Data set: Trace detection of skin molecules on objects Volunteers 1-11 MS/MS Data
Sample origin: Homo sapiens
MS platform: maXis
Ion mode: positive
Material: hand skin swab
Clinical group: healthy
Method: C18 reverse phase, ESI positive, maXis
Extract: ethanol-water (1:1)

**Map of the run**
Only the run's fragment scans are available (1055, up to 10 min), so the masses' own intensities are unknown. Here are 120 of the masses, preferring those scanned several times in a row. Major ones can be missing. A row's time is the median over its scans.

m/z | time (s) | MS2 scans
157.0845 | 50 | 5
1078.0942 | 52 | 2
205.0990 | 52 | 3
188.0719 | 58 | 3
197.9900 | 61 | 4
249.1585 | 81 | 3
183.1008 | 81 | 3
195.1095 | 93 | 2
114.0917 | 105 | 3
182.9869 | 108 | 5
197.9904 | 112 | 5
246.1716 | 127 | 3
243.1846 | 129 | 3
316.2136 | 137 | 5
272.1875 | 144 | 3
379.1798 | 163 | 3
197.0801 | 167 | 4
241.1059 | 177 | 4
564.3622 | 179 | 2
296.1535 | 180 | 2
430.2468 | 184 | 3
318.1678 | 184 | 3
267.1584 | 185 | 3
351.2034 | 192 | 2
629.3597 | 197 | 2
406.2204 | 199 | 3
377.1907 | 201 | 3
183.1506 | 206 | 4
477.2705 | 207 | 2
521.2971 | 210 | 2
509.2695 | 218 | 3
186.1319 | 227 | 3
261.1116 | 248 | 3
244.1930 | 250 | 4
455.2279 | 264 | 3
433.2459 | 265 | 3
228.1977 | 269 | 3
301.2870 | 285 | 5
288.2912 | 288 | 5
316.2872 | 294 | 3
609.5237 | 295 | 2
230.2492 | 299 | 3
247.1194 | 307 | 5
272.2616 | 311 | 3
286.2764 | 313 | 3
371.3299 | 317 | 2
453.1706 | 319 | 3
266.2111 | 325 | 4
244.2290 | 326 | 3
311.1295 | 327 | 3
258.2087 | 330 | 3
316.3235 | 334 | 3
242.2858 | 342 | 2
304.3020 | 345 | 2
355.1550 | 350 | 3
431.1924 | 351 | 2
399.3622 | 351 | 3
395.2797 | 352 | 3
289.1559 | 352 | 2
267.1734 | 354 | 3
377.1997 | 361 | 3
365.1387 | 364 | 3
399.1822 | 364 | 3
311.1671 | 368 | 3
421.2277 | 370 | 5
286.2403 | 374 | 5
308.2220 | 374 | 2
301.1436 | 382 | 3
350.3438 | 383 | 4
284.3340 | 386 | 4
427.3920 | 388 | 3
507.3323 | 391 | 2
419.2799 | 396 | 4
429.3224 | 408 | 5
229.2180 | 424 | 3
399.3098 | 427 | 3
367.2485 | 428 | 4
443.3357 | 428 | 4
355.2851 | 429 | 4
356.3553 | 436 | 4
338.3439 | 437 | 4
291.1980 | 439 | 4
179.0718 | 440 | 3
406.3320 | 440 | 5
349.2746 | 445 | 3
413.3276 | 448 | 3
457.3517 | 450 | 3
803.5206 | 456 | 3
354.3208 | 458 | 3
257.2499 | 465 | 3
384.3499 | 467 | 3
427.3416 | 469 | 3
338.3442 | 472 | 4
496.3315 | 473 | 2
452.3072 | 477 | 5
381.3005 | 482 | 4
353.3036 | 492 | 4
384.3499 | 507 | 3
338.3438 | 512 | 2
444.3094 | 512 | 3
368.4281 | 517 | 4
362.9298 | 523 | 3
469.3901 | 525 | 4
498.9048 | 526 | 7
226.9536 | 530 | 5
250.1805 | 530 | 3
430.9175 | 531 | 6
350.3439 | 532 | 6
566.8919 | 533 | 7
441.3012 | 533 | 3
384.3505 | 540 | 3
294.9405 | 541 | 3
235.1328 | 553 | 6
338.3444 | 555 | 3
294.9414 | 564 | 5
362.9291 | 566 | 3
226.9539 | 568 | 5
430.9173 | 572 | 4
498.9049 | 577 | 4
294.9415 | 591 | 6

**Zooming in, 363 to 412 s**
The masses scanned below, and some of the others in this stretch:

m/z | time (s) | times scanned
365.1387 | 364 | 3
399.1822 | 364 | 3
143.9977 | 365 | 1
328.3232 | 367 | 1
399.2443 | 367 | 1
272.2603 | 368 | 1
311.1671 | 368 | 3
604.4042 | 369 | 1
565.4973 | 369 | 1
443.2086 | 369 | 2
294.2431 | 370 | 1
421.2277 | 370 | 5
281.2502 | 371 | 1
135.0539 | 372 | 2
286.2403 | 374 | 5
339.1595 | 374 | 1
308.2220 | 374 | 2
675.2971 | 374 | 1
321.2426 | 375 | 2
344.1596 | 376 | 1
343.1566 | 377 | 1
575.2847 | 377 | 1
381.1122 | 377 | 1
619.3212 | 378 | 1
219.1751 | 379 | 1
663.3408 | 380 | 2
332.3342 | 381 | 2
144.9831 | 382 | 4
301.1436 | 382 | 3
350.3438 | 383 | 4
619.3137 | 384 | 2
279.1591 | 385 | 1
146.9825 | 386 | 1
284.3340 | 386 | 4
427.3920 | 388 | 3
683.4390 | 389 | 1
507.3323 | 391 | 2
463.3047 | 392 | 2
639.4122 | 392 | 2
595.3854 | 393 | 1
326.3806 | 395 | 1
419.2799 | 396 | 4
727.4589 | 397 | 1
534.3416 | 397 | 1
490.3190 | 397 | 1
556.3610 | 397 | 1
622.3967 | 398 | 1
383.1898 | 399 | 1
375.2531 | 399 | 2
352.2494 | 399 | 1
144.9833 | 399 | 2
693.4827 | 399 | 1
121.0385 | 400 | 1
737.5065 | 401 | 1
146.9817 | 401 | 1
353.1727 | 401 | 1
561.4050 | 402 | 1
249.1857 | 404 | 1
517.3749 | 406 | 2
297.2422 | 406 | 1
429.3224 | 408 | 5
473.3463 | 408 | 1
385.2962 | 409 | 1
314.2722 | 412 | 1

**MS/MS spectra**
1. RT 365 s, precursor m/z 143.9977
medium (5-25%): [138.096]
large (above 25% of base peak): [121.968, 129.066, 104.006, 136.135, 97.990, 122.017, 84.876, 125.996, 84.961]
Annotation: Reads as inorganic or metal-containing ion. This scan alone may not settle the call.

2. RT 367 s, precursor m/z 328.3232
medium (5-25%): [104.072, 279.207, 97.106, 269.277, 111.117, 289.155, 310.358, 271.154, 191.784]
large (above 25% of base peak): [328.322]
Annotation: The ion is C20H42NO2+.

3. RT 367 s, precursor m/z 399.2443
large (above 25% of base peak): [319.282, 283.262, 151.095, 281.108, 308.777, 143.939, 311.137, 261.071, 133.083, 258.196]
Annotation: Neutral losses: SO3 to 319.282.

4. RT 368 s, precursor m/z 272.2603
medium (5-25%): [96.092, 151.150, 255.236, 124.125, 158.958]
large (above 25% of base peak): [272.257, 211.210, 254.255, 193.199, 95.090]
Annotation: Best ion formula, uncertain: C16H34NO2+. Some main peaks are unassigned, so the spectrum may be mixed.

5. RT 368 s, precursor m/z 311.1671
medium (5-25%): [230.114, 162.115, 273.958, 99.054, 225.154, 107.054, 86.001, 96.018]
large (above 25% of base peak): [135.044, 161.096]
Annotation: [M+H]+ of C20H22O3, probably Avobenzone, COc1ccc(C(=O)CC(=O)c2ccc(C(C)(C)C)cc2)cc1.

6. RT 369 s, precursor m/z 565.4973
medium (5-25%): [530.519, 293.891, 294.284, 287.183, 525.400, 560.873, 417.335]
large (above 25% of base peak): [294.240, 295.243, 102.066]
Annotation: Best ion formula, uncertain: C32H66N2NaO4+. Another ion of the same compound would help confirm this. Some main peaks are unassigned, so the spectrum may be mixed.

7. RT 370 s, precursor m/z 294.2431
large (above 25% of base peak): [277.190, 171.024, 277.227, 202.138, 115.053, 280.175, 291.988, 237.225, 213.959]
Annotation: The ion is C16H33NNaO2+. Another ion of the same compound would help confirm this.

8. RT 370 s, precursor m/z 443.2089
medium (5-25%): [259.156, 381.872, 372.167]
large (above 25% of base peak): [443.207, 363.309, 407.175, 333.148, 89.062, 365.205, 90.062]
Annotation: Unassigned.

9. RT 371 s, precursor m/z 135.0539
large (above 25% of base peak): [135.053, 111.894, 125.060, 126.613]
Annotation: Best ion formula, uncertain: C5H8N2NaO+. Another ion of the same compound would help confirm this.

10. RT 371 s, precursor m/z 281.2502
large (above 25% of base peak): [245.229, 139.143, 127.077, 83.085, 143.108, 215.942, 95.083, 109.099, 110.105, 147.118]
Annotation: The ion is C18H33O2+. Some main peaks are unassigned, so the spectrum may be mixed.

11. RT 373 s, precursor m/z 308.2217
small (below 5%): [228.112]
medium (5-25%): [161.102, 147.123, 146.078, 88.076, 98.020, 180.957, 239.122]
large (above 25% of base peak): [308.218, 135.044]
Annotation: The ion is C16H31NNaO3+. Another ion of the same compound would help confirm this.

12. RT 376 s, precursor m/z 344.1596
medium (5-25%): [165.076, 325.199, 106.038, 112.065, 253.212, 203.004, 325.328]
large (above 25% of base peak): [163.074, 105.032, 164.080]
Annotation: Best ion formula, uncertain: C20H23O5+. What was isolated is the M+1 isotope of that ion.

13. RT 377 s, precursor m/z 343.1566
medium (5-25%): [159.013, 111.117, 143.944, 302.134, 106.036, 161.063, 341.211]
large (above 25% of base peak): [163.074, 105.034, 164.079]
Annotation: Tentatively Di(propylene glycol) dibenzoate, CC(COCC(C)OC(=O)c1ccccc1)OC(=O)c1ccccc1 (C20H22O5, [M+H]+). This scan alone may not settle the call.
Fragment ions: 163.074 = C10H11O2+; 111.117 = C8H15+; 105.034 = C7H5O+
Ranked candidates for C20H22O5 [M+H]+: 53% Di(propylene glycol) dibenzoate, CC(COCC(C)OC(=O)c1ccccc1)OC(=O)c1ccccc1; 19% 2-(2-benzoyloxypropoxy)propyl benzoate, CC(COC(=O)c1ccccc1)OCC(C)OC(=O)c1ccccc1; 7% 3-(3-benzoyloxypropoxy)propyl benzoate, O=C(OCCCOCCCOC(=O)c1ccccc1)c1ccccc1; 21% none of these

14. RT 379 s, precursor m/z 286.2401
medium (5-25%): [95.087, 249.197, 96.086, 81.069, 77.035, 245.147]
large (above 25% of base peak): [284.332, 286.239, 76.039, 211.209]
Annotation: The ion is C16H32NO3+.

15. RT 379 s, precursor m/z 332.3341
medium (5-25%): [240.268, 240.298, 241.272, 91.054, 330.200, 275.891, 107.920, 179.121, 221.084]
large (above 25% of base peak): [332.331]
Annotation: [M]+ of C23H42N: Benzyl-dimethyl-tetradecylammonium, CCCCCCCCCCCCCC[N+](C)(C)Cc1ccccc1, or an isomer much like it.

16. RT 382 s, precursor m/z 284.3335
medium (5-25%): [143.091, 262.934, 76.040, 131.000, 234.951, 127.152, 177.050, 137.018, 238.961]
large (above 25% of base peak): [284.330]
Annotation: Best ion formula, uncertain: C19H42N+.

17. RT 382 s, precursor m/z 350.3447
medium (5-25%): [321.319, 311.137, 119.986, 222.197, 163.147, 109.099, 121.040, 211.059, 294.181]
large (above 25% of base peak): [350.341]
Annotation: Best ion formula, uncertain: C23H44NO+. This scan alone may not settle the call.

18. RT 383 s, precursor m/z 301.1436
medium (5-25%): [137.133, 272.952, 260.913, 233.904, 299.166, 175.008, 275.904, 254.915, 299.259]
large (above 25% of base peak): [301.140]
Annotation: Best ion formula, uncertain: C16H22NaO4+. This scan alone may not settle the call.

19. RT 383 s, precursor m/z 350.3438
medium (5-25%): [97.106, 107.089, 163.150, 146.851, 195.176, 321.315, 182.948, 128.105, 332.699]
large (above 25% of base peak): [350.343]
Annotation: Best ion formula, uncertain: C23H44NO+. This scan alone may not settle the call.

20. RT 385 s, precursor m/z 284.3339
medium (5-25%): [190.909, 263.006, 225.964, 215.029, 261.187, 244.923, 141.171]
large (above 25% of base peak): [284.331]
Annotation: Best ion formula, uncertain: C19H42N+.

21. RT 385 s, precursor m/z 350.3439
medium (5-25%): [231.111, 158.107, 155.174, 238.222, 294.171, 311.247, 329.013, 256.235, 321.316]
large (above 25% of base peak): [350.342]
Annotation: Best ion formula, uncertain: C23H44NO+. This scan alone may not settle the call. Some main peaks are unassigned, so the spectrum may be mixed.

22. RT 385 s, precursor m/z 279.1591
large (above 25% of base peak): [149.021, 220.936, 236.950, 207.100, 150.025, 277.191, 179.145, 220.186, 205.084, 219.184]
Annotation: The ion is C16H23O4+. This scan alone may not settle the call. Some main peaks are unassigned, so the spectrum may be mixed.

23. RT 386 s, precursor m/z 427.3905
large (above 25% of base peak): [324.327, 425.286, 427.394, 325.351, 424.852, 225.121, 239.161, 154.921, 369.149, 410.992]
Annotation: The ion is C25H51N2O3+. This scan alone may not settle the call. Some main peaks are unassigned, so the spectrum may be mixed.

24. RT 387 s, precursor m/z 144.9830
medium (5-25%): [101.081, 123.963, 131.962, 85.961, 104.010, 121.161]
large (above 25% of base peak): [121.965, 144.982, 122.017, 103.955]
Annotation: Likely iron adduct ion: FeC3H7NO2+. This scan alone may not settle the call.

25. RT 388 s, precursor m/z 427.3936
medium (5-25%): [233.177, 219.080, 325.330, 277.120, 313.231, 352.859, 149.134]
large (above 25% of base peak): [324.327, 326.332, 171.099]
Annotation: The ion is C25H51N2O3+. This scan alone may not settle the call. Some main peaks are unassigned, so the spectrum may be mixed.

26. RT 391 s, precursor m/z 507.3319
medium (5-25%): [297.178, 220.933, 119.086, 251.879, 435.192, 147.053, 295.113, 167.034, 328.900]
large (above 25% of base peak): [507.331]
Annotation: Not annotated.

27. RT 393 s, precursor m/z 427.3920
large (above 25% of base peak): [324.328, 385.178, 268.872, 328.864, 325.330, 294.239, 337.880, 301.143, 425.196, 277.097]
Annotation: The ion is C25H51N2O3+. This scan alone may not settle the call. Some main peaks are unassigned, so the spectrum may be mixed.

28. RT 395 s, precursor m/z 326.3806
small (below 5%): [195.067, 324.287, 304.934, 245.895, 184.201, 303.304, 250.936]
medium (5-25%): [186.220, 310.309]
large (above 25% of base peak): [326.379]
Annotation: The ion is C22H48N+.

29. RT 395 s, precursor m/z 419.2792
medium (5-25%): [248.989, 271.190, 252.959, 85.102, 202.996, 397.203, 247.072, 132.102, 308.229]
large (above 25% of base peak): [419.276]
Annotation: Unassigned.

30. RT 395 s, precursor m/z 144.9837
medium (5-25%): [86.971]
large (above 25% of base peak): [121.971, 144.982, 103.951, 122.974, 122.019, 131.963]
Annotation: Likely iron adduct ion: FeC3H7NO2+. This scan alone may not settle the call.

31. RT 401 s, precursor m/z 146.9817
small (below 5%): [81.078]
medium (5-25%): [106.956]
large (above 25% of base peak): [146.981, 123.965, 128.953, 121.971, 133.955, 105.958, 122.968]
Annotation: Reads as inorganic or metal-containing ion.

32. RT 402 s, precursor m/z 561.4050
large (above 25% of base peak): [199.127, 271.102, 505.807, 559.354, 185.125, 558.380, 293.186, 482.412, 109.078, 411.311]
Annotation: Best ion formula, uncertain: C28H58NaO9+. Another ion of the same compound would help confirm this.

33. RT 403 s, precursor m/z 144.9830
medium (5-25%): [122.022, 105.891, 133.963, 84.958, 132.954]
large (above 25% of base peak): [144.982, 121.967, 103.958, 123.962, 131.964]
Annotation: Reads as inorganic or metal-containing ion.

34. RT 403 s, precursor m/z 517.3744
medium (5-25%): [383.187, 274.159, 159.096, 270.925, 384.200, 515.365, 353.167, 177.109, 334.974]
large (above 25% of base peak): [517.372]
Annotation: Best ion formula, uncertain: C26H54NaO8+. Another ion of the same compound would help confirm this.

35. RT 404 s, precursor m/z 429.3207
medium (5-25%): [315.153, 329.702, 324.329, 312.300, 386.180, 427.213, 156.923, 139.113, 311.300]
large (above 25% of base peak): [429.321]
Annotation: Best ion formula, uncertain: C22H46NaO6+. Another ion of the same compound would help confirm this.

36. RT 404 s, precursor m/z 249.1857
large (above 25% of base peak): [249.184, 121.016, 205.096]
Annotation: Best ion formula, uncertain: C14H26NaO2+. Another ion of the same compound would help confirm this.

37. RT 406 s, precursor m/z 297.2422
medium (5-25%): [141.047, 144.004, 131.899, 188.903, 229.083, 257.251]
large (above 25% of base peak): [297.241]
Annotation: Best ion formula, uncertain: C16H34NaO3+. Another ion of the same compound would help confirm this.

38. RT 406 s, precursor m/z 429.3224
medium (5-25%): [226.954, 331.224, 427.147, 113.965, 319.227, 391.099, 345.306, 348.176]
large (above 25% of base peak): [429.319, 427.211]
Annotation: Best ion formula, uncertain: C22H46NaO6+. Another ion of the same compound would help confirm this.

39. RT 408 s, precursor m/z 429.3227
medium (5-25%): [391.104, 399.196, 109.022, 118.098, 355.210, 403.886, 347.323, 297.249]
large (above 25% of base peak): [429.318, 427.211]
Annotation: Best ion formula, uncertain: C22H46NaO6+. Another ion of the same compound would help confirm this.

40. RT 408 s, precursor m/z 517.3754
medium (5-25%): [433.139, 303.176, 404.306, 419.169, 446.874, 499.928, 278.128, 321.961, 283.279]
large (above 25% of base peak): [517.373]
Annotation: Best ion formula, uncertain: C26H54NaO8+. Another ion of the same compound would help confirm this. Some main peaks are unassigned, so the spectrum may be mixed.

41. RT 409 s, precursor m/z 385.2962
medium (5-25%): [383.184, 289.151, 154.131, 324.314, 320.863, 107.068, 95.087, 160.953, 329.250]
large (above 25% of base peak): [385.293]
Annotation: Best ion formula, uncertain: C20H42NaO5+. Another ion of the same compound would help confirm this.

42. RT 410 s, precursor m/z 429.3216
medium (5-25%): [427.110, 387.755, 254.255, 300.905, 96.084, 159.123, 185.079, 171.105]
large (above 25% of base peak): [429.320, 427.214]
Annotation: Not annotated.

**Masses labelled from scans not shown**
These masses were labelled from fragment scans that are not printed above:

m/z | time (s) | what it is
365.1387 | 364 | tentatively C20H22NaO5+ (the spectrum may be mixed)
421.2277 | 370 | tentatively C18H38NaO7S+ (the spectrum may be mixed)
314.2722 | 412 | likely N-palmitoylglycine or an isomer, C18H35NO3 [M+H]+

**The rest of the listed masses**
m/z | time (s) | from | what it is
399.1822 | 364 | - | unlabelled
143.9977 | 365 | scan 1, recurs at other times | probably an inorganic or metal-containing ion (perhaps background, or a peak's tail)
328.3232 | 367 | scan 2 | probably C20H42NO2+
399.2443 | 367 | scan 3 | unlabelled
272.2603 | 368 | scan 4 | tentatively C16H34NO2+ (the spectrum may be mixed)
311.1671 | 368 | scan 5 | likely Avobenzone, C20H22O3 [M+H]+
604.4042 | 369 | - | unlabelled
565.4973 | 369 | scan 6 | tentatively C32H66N2NaO4+ (the spectrum may be mixed)
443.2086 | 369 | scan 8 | unlabelled
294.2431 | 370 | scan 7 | probably C16H33NNaO2+
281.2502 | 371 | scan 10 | probably C18H33O2+ (the spectrum may be mixed)
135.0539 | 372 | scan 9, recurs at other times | tentatively C5H8N2NaO+ (perhaps background, or a peak's tail)
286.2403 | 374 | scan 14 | probably C16H32NO3+
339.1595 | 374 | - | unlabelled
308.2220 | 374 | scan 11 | probably C16H31NNaO3+
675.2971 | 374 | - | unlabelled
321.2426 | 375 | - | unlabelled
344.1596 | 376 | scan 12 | perhaps an isotope peak of C20H23O5+
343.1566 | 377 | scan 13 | tentatively Di(propylene glycol) dibenzoate, C20H22O5 [M+H]+, usually a lab contaminant
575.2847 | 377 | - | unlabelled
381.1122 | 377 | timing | probably [M+K]+ of the molecule that gives 343.1566 (tentatively Di(propylene glycol) dibenzoate), usually a lab contaminant
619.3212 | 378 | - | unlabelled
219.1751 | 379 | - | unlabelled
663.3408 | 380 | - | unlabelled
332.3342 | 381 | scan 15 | likely Benzyl-dimethyl-tetradecylammonium or an isomer, C23H42N [M]+, usually a lab contaminant
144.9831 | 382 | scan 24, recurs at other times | probably an iron adduct ion (perhaps background, or a peak's tail)
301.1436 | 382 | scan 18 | tentatively C16H22NaO4+
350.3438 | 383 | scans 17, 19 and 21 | tentatively C23H44NO+
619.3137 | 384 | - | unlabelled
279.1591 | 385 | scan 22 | probably C16H23O4+ (the spectrum may be mixed)
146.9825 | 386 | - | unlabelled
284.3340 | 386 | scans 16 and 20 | tentatively C19H42N+
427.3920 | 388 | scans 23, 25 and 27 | probably C25H51N2O3+ (the spectrum may be mixed)
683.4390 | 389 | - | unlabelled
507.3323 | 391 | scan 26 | unlabelled
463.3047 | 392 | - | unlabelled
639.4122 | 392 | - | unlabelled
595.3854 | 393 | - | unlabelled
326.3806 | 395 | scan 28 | probably C22H48N+
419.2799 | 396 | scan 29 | unlabelled
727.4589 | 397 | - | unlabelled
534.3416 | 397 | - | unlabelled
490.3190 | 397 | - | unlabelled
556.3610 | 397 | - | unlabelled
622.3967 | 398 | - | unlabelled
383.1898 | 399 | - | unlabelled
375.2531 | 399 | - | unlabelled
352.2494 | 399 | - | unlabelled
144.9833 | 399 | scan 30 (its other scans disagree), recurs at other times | probably an iron adduct ion (perhaps background, or a peak's tail)
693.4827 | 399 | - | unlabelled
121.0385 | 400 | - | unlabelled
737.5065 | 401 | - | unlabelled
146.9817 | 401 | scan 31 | probably an inorganic or metal-containing ion
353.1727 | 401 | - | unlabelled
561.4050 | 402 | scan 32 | tentatively C28H58NaO9+, in a PEG-type series, so probably a contaminant
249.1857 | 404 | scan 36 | tentatively C14H26NaO2+
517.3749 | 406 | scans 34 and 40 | tentatively C26H54NaO8+, in a PEG-type series, so probably a contaminant
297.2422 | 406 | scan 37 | tentatively C16H34NaO3+, in a PEG-type series, so probably a contaminant
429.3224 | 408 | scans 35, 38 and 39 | tentatively C22H46NaO6+, in a PEG-type series, so probably a contaminant
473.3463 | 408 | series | likely an ethoxylated polymer, in a series 44.026 Da apart in neutral mass
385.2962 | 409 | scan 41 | tentatively C20H42NaO5+, in a PEG-type series, so probably a contaminant

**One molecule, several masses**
- At 377 s, 2 masses probably come from one molecule, tentatively Di(propylene glycol) dibenzoate (C20H22O5), usually a lab contaminant: 343.1566 [M+H]+ and 381.1122 [M+K]+.